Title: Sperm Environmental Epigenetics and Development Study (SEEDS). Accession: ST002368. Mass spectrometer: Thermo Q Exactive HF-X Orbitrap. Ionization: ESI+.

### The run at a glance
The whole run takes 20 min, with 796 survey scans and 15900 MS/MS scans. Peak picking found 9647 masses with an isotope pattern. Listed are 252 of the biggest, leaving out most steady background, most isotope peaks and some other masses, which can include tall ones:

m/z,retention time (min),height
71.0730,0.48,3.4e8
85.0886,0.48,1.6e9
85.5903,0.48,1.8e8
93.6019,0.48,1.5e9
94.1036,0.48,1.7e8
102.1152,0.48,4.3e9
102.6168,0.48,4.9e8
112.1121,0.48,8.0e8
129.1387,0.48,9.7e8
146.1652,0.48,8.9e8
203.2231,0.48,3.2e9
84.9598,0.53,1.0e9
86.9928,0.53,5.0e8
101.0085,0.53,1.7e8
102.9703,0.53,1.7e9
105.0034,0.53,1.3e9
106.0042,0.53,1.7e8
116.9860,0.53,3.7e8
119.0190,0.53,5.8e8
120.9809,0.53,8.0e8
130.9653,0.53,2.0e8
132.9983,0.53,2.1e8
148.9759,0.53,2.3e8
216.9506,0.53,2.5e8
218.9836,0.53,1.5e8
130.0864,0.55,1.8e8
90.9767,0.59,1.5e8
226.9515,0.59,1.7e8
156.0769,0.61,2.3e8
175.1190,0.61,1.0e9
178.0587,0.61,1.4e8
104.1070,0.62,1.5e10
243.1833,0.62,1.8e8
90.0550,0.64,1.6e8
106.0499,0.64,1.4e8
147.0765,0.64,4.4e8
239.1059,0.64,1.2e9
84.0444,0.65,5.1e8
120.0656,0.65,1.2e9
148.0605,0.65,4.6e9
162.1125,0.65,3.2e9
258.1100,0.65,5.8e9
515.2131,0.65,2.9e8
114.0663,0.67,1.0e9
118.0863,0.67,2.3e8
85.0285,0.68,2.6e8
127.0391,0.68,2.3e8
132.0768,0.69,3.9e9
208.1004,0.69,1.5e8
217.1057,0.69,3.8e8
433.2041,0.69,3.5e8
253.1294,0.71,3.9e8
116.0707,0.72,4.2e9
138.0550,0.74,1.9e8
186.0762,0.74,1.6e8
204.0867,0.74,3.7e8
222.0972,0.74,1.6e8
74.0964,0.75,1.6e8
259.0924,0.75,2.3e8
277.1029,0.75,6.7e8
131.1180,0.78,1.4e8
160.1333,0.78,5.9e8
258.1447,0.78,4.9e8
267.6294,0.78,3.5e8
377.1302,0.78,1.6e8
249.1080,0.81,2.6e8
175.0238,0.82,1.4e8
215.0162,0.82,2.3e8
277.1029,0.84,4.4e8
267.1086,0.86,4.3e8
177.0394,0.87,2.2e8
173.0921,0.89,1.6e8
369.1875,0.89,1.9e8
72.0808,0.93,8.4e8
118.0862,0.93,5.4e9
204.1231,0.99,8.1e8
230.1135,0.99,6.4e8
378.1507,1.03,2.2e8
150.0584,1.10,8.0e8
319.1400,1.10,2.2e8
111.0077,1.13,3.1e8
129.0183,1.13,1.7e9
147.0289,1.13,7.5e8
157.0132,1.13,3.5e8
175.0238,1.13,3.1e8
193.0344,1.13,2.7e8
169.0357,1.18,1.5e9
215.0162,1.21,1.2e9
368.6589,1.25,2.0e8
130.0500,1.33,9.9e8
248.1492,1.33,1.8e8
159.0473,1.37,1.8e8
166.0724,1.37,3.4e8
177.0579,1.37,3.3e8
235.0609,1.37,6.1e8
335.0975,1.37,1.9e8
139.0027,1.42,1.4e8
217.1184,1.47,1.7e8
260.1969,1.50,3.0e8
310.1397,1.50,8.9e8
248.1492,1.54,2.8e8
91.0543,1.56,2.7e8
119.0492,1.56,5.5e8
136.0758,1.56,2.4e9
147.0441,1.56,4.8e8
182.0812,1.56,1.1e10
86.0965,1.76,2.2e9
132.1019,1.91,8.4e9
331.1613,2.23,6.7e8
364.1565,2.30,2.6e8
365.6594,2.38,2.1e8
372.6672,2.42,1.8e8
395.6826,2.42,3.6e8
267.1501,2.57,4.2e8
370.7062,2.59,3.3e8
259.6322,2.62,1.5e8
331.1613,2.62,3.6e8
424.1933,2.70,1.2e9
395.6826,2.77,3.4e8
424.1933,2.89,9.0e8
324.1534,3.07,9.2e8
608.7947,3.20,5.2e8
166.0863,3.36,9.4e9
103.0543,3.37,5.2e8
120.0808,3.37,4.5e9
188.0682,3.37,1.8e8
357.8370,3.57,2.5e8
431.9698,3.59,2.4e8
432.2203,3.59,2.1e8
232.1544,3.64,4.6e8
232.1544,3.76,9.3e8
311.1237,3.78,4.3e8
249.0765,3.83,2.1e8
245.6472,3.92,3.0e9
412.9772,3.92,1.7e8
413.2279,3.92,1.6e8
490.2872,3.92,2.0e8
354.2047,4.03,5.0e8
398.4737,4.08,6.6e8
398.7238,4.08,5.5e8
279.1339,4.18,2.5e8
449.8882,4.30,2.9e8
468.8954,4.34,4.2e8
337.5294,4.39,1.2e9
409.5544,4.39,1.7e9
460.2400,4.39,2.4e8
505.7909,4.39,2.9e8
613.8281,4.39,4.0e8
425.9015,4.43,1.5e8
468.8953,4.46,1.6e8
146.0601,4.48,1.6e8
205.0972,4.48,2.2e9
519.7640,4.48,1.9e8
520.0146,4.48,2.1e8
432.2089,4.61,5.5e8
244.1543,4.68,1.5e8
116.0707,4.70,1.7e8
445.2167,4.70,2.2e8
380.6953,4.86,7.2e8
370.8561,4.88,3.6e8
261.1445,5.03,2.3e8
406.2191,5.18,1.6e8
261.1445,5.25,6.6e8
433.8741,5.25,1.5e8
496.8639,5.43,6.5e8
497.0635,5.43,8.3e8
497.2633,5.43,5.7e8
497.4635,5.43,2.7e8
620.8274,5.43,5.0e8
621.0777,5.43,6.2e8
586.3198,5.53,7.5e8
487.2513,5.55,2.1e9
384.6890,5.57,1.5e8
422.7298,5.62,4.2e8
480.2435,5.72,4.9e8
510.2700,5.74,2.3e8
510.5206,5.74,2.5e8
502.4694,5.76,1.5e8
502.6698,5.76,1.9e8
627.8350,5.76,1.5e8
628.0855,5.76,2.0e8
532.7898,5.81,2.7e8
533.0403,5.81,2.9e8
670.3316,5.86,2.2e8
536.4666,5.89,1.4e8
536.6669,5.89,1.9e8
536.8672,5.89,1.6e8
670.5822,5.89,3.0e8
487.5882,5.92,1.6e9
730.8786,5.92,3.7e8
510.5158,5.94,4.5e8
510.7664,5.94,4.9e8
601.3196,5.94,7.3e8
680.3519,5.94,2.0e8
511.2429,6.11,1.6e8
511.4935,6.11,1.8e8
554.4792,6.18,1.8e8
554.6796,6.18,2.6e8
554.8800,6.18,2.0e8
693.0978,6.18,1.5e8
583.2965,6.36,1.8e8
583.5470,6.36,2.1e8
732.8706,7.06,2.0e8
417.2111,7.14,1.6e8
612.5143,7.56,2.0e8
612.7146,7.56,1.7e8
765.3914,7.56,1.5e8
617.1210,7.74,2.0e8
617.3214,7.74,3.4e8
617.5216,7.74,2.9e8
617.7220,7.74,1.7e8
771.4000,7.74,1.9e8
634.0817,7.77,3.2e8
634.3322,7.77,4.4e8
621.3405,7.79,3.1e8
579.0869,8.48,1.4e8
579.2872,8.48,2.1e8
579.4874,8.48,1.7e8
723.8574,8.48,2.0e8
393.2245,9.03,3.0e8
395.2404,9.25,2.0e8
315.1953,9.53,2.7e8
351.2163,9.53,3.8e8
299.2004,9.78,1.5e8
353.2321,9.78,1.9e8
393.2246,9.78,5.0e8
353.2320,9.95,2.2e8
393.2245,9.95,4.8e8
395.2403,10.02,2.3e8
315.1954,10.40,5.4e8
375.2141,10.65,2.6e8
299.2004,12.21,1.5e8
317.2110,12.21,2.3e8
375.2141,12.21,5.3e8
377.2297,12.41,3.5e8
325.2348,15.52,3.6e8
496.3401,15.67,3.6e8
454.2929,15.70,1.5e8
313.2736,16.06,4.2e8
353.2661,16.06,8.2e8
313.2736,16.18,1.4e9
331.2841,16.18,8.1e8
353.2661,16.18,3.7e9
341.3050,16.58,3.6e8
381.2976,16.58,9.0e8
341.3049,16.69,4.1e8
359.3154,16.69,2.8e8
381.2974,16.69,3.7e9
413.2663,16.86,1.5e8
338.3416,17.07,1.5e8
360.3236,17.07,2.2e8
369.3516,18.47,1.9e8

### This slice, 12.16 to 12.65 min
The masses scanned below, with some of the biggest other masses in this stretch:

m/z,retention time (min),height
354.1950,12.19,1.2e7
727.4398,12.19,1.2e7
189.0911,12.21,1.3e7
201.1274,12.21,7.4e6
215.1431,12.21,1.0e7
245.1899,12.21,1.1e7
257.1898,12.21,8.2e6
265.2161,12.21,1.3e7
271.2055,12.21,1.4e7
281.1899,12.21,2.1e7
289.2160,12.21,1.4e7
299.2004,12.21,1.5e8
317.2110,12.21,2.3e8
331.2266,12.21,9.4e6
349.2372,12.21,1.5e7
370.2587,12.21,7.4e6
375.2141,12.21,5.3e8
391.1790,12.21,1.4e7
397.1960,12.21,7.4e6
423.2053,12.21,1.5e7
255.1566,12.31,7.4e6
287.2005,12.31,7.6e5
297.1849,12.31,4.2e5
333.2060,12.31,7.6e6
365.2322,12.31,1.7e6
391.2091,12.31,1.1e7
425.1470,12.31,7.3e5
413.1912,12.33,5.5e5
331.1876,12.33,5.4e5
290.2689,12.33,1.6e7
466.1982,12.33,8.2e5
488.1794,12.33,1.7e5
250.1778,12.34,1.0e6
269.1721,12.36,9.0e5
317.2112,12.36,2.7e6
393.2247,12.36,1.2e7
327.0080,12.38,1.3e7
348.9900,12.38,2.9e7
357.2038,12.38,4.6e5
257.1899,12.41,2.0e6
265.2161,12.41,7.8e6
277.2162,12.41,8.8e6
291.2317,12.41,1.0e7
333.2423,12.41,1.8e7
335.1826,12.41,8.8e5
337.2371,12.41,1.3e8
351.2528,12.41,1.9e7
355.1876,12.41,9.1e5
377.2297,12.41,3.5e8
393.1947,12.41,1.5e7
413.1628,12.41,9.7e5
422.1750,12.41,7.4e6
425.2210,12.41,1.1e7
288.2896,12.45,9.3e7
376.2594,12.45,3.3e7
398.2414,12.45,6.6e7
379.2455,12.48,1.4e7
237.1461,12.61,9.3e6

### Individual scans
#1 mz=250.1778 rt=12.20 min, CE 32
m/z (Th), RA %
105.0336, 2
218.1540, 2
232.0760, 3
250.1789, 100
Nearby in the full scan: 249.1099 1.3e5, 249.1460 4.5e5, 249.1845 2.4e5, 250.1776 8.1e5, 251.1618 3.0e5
The ion is C13H25NNaO2+. This ion alone may not settle the call.

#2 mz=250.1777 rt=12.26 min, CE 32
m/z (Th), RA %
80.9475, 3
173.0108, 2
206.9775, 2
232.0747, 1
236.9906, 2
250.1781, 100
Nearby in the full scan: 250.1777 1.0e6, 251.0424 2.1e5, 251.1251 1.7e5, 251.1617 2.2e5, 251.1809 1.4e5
The ion is C13H25NNaO2+. This ion alone may not settle the call.

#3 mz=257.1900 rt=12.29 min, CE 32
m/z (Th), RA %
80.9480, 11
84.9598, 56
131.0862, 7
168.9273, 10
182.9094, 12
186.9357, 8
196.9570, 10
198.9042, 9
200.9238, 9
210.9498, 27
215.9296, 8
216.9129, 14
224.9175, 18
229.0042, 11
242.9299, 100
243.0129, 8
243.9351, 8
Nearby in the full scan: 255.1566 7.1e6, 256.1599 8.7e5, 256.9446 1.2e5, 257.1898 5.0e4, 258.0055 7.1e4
The ion is C18H25O+. A better scan would help confirm this. Some main peaks are unassigned, so the spectrum may be mixed. The spectrum may be mixed.

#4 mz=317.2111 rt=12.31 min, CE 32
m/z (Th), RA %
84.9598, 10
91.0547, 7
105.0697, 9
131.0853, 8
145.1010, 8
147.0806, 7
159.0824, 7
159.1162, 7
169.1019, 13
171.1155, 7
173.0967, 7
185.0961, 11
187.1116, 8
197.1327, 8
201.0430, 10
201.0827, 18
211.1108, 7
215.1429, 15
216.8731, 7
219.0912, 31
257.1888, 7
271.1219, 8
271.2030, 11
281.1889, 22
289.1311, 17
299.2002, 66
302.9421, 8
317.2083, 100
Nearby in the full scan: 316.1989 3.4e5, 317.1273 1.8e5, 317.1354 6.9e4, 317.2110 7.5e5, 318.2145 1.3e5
Losses from the precursor: H2O to 299.2002, 2 H2O to 281.1889. By mass alone: 169.1019 C13H13+, 145.1010 C11H13+, 131.0853 C10H11+, 105.0697 C8H9+, 91.0547 C7H7+.

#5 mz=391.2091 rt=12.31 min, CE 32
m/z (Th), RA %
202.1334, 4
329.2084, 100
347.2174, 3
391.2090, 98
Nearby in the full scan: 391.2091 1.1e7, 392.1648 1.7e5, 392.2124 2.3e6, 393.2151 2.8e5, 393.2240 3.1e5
C20H32NaO6+; most likely C20H32O6 as [M+Na]+. No structure assigned.
Peaks:
- m/z 329.2084 C19H30NaO3+ (CH2O3 lost)
- m/z 391.2090 C20H32NaO6+ precursor

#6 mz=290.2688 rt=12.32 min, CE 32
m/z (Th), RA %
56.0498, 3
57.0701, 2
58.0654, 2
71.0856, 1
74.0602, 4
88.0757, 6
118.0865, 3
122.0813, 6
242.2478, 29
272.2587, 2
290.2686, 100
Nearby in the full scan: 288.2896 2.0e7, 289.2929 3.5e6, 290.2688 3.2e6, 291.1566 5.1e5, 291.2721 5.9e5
The ion is C16H36NO3+. Class: Organonitrogen compounds.
Peaks:
- m/z 56.0498 C3H6N+
- m/z 57.0701 C4H9+
- m/z 58.0654 C3H8N+
- m/z 74.0602 C3H8NO+
- m/z 88.0757 C4H10NO+
- m/z 118.0865 C5H12NO2+
- m/z 122.0813 C4H12NO3+
- m/z 242.2478 C15H32NO+ (CH4O2 lost)
- m/z 272.2587 C16H34NO2+ (H2O lost)
- m/z 290.2686 C16H36NO3+ precursor

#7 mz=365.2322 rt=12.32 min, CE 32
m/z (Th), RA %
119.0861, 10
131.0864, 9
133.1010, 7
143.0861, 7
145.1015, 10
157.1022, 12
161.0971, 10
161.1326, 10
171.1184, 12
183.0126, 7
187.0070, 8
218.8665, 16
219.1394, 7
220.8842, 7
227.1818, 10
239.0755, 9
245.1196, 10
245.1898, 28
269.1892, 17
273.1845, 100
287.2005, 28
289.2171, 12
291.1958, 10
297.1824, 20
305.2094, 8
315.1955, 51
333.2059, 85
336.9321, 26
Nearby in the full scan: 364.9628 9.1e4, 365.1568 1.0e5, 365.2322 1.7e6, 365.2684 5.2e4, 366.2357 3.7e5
C21H33O5+; most likely C21H32O5 as [M+H]+. No structure assigned.
Peaks:
- m/z 119.0861 C9H11+
- m/z 131.0864 C10H11+
- m/z 133.1010 C10H13+
- m/z 143.0861 C11H11+
- m/z 145.1015 C11H13+
- m/z 157.1022 C12H13+
- m/z 161.0971 C11H13O+
- m/z 161.1326 C12H17+
- m/z 245.1898 C17H25O+
- m/z 273.1845 C18H25O2+ (C3H8O3 lost)
- m/z 287.2005 C19H27O2+ (C2H6O3 lost)
- m/z 289.2171 C19H29O2+ (C2H4O3 lost)
- m/z 291.1958 C18H27O3+ (C3H6O2 lost)
- m/z 315.1955 C20H27O3+
- m/z 333.2059 C20H29O4+ (CH4O lost)

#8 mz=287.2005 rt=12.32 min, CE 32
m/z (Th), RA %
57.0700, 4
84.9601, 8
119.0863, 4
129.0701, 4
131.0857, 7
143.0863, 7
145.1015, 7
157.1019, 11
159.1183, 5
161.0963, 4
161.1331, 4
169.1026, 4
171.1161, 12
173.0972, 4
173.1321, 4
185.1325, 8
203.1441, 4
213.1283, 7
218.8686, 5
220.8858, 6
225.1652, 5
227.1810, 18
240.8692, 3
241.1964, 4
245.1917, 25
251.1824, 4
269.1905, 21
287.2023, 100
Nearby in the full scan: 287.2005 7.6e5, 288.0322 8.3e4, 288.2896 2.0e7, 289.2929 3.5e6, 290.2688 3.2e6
Appears at about the same time as scan 7, which has this ion among its fragments, so it may be a piece formed before the scan. Going by this scan only: The ion is C19H27O2+. May be an in-source fragment.
Peaks:
- m/z 57.0700 C4H9+
- m/z 119.0863 C9H11+
- m/z 129.0701 C10H9+
- m/z 131.0857 C10H11+
- m/z 143.0863 C11H11+
- m/z 145.1015 C11H13+
- m/z 157.1019 C12H13+
- m/z 161.0963 C11H13O+
- m/z 161.1331 C12H17+
- m/z 171.1161 C13H15+
- m/z 173.0972 C12H13O+
- m/z 173.1321 C13H17+
- m/z 185.1325 C14H17+
- m/z 203.1441 C14H19O+ (C5H8O lost)
- m/z 213.1283 C15H17O+ (C4H10O lost)
- m/z 269.1905 C19H25O+ (H2O lost)
- m/z 287.2023 C19H27O2+ precursor

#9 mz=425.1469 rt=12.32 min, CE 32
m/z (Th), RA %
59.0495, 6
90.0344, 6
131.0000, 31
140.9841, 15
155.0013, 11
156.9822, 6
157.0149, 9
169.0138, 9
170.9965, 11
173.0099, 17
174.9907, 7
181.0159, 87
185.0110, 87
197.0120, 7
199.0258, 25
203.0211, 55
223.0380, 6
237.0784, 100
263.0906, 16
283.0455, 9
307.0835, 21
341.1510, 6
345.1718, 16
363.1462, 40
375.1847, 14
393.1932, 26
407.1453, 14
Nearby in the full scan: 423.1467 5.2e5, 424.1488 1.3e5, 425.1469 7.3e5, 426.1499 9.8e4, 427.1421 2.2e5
By mass alone: 90.0344 C6H4N+, 59.0495 C3H7O+.

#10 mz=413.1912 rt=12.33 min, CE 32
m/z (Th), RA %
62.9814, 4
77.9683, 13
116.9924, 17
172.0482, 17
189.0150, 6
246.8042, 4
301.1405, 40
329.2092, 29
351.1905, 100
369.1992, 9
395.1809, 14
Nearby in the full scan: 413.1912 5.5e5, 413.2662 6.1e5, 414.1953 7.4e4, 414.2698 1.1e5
No confident match or formula. The spectrum may be mixed.

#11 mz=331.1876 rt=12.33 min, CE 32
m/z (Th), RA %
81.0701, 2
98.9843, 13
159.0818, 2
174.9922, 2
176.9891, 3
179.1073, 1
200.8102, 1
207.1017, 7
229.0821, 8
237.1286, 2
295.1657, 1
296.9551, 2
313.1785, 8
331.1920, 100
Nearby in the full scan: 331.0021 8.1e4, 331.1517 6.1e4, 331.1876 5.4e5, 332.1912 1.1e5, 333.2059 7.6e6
Losses from the precursor: 2 H2O to 295.1657. By mass alone: 81.0701 C6H9+.

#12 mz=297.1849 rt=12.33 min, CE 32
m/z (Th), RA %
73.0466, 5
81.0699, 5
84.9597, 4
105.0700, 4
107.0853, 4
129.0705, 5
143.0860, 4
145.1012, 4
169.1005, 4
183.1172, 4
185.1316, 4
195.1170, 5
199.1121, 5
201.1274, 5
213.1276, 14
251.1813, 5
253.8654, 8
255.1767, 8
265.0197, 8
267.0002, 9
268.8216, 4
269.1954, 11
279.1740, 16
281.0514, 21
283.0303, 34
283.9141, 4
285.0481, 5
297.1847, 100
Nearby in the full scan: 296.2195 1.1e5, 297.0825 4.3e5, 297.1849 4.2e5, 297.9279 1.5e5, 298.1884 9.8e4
Best ion formula, uncertain: C20H25O2+. A better scan would help confirm this. The spectrum may be mixed.

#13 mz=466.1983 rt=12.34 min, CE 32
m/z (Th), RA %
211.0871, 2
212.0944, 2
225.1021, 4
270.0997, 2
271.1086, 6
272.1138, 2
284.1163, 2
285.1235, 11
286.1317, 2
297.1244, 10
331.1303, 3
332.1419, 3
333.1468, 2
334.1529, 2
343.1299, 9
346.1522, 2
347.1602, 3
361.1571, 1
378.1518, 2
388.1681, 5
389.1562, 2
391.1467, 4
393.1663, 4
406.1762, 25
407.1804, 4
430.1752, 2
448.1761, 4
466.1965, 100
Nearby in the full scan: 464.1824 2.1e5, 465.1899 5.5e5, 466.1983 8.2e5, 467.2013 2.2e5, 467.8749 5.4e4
C25H28N3O6+; most likely C25H27N3O6 as [M+H]+. No structure assigned. Class: Tetrapyrroles and derivatives.
Peaks:
- m/z 211.0871 C13H11N2O+
- m/z 225.1021 C14H13N2O+
- m/z 271.1086 C15H15N2O3+
- m/z 285.1235 C16H17N2O3+
- m/z 297.1244 C17H17N2O3+
- m/z 331.1303 C17H19N2O5+
- m/z 332.1419 C22H20O3+•
- m/z 343.1299 C18H19N2O5+
- m/z 347.1602 C18H23N2O5+
- m/z 406.1762 C23H24N3O4+ (C2H4O2 lost)
- m/z 430.1752 C25H24N3O4+ (2 H2O lost)
- m/z 466.1965 C25H28N3O6+ precursor

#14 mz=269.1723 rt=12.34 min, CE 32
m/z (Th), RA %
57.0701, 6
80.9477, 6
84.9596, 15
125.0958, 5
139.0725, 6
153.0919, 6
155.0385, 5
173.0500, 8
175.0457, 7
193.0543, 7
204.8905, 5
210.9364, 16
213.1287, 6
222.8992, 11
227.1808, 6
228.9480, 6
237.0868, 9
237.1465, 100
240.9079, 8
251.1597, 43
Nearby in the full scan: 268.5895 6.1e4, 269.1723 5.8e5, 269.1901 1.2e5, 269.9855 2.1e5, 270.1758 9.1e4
Losses from the precursor: CH4O to 237.1465. By mass alone: 57.0701 C4H9+.

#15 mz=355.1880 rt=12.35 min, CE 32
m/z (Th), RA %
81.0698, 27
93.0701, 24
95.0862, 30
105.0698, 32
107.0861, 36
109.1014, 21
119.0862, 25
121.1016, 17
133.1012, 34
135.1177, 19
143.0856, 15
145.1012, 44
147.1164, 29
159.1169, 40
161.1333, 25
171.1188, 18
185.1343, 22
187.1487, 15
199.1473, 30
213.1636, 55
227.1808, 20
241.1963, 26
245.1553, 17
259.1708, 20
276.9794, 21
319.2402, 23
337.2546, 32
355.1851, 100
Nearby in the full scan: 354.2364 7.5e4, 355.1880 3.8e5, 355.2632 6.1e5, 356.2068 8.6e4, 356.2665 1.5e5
C20H28NaO4+; most likely C20H28O4 as [M+Na]+. No structure assigned. The spectrum may be mixed.
Peaks:
- m/z 81.0698 C6H9+
- m/z 93.0701 C7H9+
- m/z 95.0862 C7H11+
- m/z 105.0698 C8H9+
- m/z 107.0861 C8H11+
- m/z 109.1014 C8H13+
- m/z 119.0862 C9H11+
- m/z 121.1016 C9H13+
- m/z 133.1012 C10H13+
- m/z 135.1177 C10H15+
- m/z 143.0856 C11H11+
- m/z 145.1012 C11H13+
- m/z 147.1164 C11H15+
- m/z 159.1169 C12H15+
- m/z 161.1333 C12H17+
- m/z 187.1487 C14H19+
- m/z 213.1636 C16H21+
- m/z 241.1963 C18H25+
- m/z 355.1851 C20H28NaO4+ precursor

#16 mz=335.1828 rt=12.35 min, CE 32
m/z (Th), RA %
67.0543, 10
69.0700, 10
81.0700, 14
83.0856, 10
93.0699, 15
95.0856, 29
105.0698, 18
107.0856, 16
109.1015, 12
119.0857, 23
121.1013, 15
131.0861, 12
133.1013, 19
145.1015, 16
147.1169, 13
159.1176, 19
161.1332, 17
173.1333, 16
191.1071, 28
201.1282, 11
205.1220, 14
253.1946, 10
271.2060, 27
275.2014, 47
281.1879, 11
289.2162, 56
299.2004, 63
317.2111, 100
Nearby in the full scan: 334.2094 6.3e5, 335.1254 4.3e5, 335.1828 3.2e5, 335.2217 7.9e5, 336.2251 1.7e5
Best ion formula, uncertain: C17H28NaO5+. The call may need more than this one scan. The spectrum may be mixed.
Structure candidates for C17H28O5 [M+Na]+, most likely first:
- Arteether, CCOC1OC2OC3(C)CCC4C(C)CCC(C1C)C24OO3 (0.06)
- C=CCC1(C)C2OC(C)(C)OC2OC1(C)C1COC(C)(C)O1 (0.04)
- none of these (0.90)
Peaks:
- m/z 67.0543 C5H7+
- m/z 69.0700 C5H9+
- m/z 81.0700 C6H9+
- m/z 83.0856 C6H11+
- m/z 93.0699 C7H9+
- m/z 95.0856 C7H11+
- m/z 105.0698 C8H9+
- m/z 107.0856 C8H11+
- m/z 109.1015 C8H13+
- m/z 119.0857 C9H11+
- m/z 121.1013 C9H13+
- m/z 131.0861 C10H11+
- m/z 133.1013 C10H13+
- m/z 145.1015 C11H13+
- m/z 147.1169 C11H15+
- m/z 159.1176 C12H15+
- m/z 161.1332 C12H17+
- m/z 173.1333 C13H17+
- m/z 191.1071 C12H15O2+
- m/z 201.1282 C14H17O+
- m/z 205.1220 C13H17O2+

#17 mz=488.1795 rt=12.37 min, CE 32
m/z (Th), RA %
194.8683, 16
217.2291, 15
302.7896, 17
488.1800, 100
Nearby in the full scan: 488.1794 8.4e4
Comes out with scan 13, and the two masses fit one molecule, C25H27N3O6, as [M+H]+ there and [M+Na]+ here. The ion is then C25H27N3NaO6+.

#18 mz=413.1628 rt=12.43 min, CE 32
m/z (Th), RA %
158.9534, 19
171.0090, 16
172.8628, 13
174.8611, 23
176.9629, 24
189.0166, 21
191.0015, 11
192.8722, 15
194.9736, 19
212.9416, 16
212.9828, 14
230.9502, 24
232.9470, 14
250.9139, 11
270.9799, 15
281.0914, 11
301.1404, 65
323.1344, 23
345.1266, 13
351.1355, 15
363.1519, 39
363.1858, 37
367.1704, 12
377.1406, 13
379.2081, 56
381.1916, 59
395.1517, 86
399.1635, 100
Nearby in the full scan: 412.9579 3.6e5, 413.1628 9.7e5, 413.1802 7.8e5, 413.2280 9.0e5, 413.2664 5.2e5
Losses from the precursor: H2O to 395.1517. The spectrum may be mixed.

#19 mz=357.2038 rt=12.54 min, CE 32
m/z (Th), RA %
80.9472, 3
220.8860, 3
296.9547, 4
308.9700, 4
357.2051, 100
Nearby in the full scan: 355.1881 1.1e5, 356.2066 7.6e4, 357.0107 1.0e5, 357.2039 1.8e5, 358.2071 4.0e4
Best ion formula, uncertain: C20H30NaO4+. A better scan would help confirm this.

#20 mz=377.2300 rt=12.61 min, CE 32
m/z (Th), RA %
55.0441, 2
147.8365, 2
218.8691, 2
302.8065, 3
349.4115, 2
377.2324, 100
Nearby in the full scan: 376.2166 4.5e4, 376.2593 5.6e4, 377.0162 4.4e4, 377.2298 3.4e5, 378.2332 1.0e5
Best ion formula, uncertain: C20H34NaO5+. A better scan would help confirm this.

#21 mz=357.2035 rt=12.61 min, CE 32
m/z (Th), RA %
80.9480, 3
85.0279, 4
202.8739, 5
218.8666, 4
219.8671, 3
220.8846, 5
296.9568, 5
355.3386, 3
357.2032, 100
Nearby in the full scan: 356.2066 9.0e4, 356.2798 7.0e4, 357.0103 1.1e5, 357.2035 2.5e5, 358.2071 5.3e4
Best ion formula, uncertain: C20H30NaO4+. A better scan would help confirm this.

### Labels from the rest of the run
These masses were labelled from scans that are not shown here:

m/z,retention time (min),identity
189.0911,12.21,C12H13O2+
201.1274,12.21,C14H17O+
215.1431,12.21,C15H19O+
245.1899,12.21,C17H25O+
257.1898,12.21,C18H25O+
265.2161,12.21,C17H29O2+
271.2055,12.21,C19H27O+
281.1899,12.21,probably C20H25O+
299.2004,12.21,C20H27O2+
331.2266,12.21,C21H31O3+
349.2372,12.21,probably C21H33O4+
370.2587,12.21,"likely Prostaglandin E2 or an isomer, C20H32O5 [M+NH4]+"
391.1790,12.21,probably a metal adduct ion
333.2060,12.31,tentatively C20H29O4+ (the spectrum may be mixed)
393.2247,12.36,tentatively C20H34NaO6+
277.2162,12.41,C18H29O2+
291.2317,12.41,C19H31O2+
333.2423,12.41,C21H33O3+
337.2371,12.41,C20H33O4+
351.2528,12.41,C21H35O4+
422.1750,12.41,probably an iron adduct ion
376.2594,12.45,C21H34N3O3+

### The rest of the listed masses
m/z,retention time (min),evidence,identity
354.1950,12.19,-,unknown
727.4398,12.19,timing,probably [2M+Na]+ of the molecule that gives 370.2587 (likely Prostaglandin E2 or an isomer)
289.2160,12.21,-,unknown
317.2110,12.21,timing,probably [M+H-2H2O]+ of the molecule that gives 370.2587 (likely Prostaglandin E2 or an isomer)
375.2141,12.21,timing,probably [M+Na]+ of the molecule that gives 370.2587 (likely Prostaglandin E2 or an isomer)
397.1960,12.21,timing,probably [M+2Na-H]+ of the molecule that gives 370.2587 (likely Prostaglandin E2 or an isomer)
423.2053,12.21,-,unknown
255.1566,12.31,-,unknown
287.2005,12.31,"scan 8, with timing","C19H27O2+, probably an in-source fragment of the molecule that gives 365.2322 (C21H32O5)"
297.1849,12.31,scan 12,tentatively C20H25O2+ (the spectrum may be mixed)
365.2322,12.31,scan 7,probably C21H32O5 [M+H]+
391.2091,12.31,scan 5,probably C20H32O6 [M+Na]+
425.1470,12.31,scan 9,unknown
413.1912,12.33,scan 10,unknown
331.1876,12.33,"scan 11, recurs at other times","unknown (perhaps background, or a peak's tail)"
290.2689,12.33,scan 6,C16H36NO3+
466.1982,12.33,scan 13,probably C25H27N3O6 [M+H]+
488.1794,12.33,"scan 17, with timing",probably [M+Na]+ of the molecule that gives 466.1982 (C25H27N3O6)
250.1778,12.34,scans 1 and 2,probably C13H25NNaO2+
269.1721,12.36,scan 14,unknown
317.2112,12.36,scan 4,unknown
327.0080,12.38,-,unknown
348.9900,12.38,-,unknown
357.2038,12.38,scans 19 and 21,tentatively C20H30NaO4+
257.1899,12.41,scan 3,probably C18H25O+ (the spectrum may be mixed)
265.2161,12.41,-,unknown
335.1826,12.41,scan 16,tentatively C17H28NaO5+ (the spectrum may be mixed)
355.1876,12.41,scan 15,probably C20H28O4 [M+Na]+ (the spectrum may be mixed)
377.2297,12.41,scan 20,tentatively C20H34NaO5+
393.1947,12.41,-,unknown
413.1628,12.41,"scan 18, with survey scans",probably an isotope peak of 411.1676
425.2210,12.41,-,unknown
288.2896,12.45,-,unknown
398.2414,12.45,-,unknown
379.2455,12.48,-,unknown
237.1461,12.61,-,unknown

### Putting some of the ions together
- At 12.21 min, 5 masses probably come from one molecule, likely Prostaglandin E2 or an isomer (C20H32O5): 370.2587 [M+NH4]+, 375.2141 [M+Na]+, 317.2110 [M+H-2H2O]+, 397.1960 [M+2Na-H]+ and 727.4398 [2M+Na]+.
- At 12.31 min, 2 masses probably come from one molecule, C21H32O5: 365.2322 [M+H]+ and 287.2005 fragment.
- At 12.33 min, 2 masses probably come from one molecule, C25H27N3O6: 466.1982 [M+H]+ and 488.1794 [M+Na]+.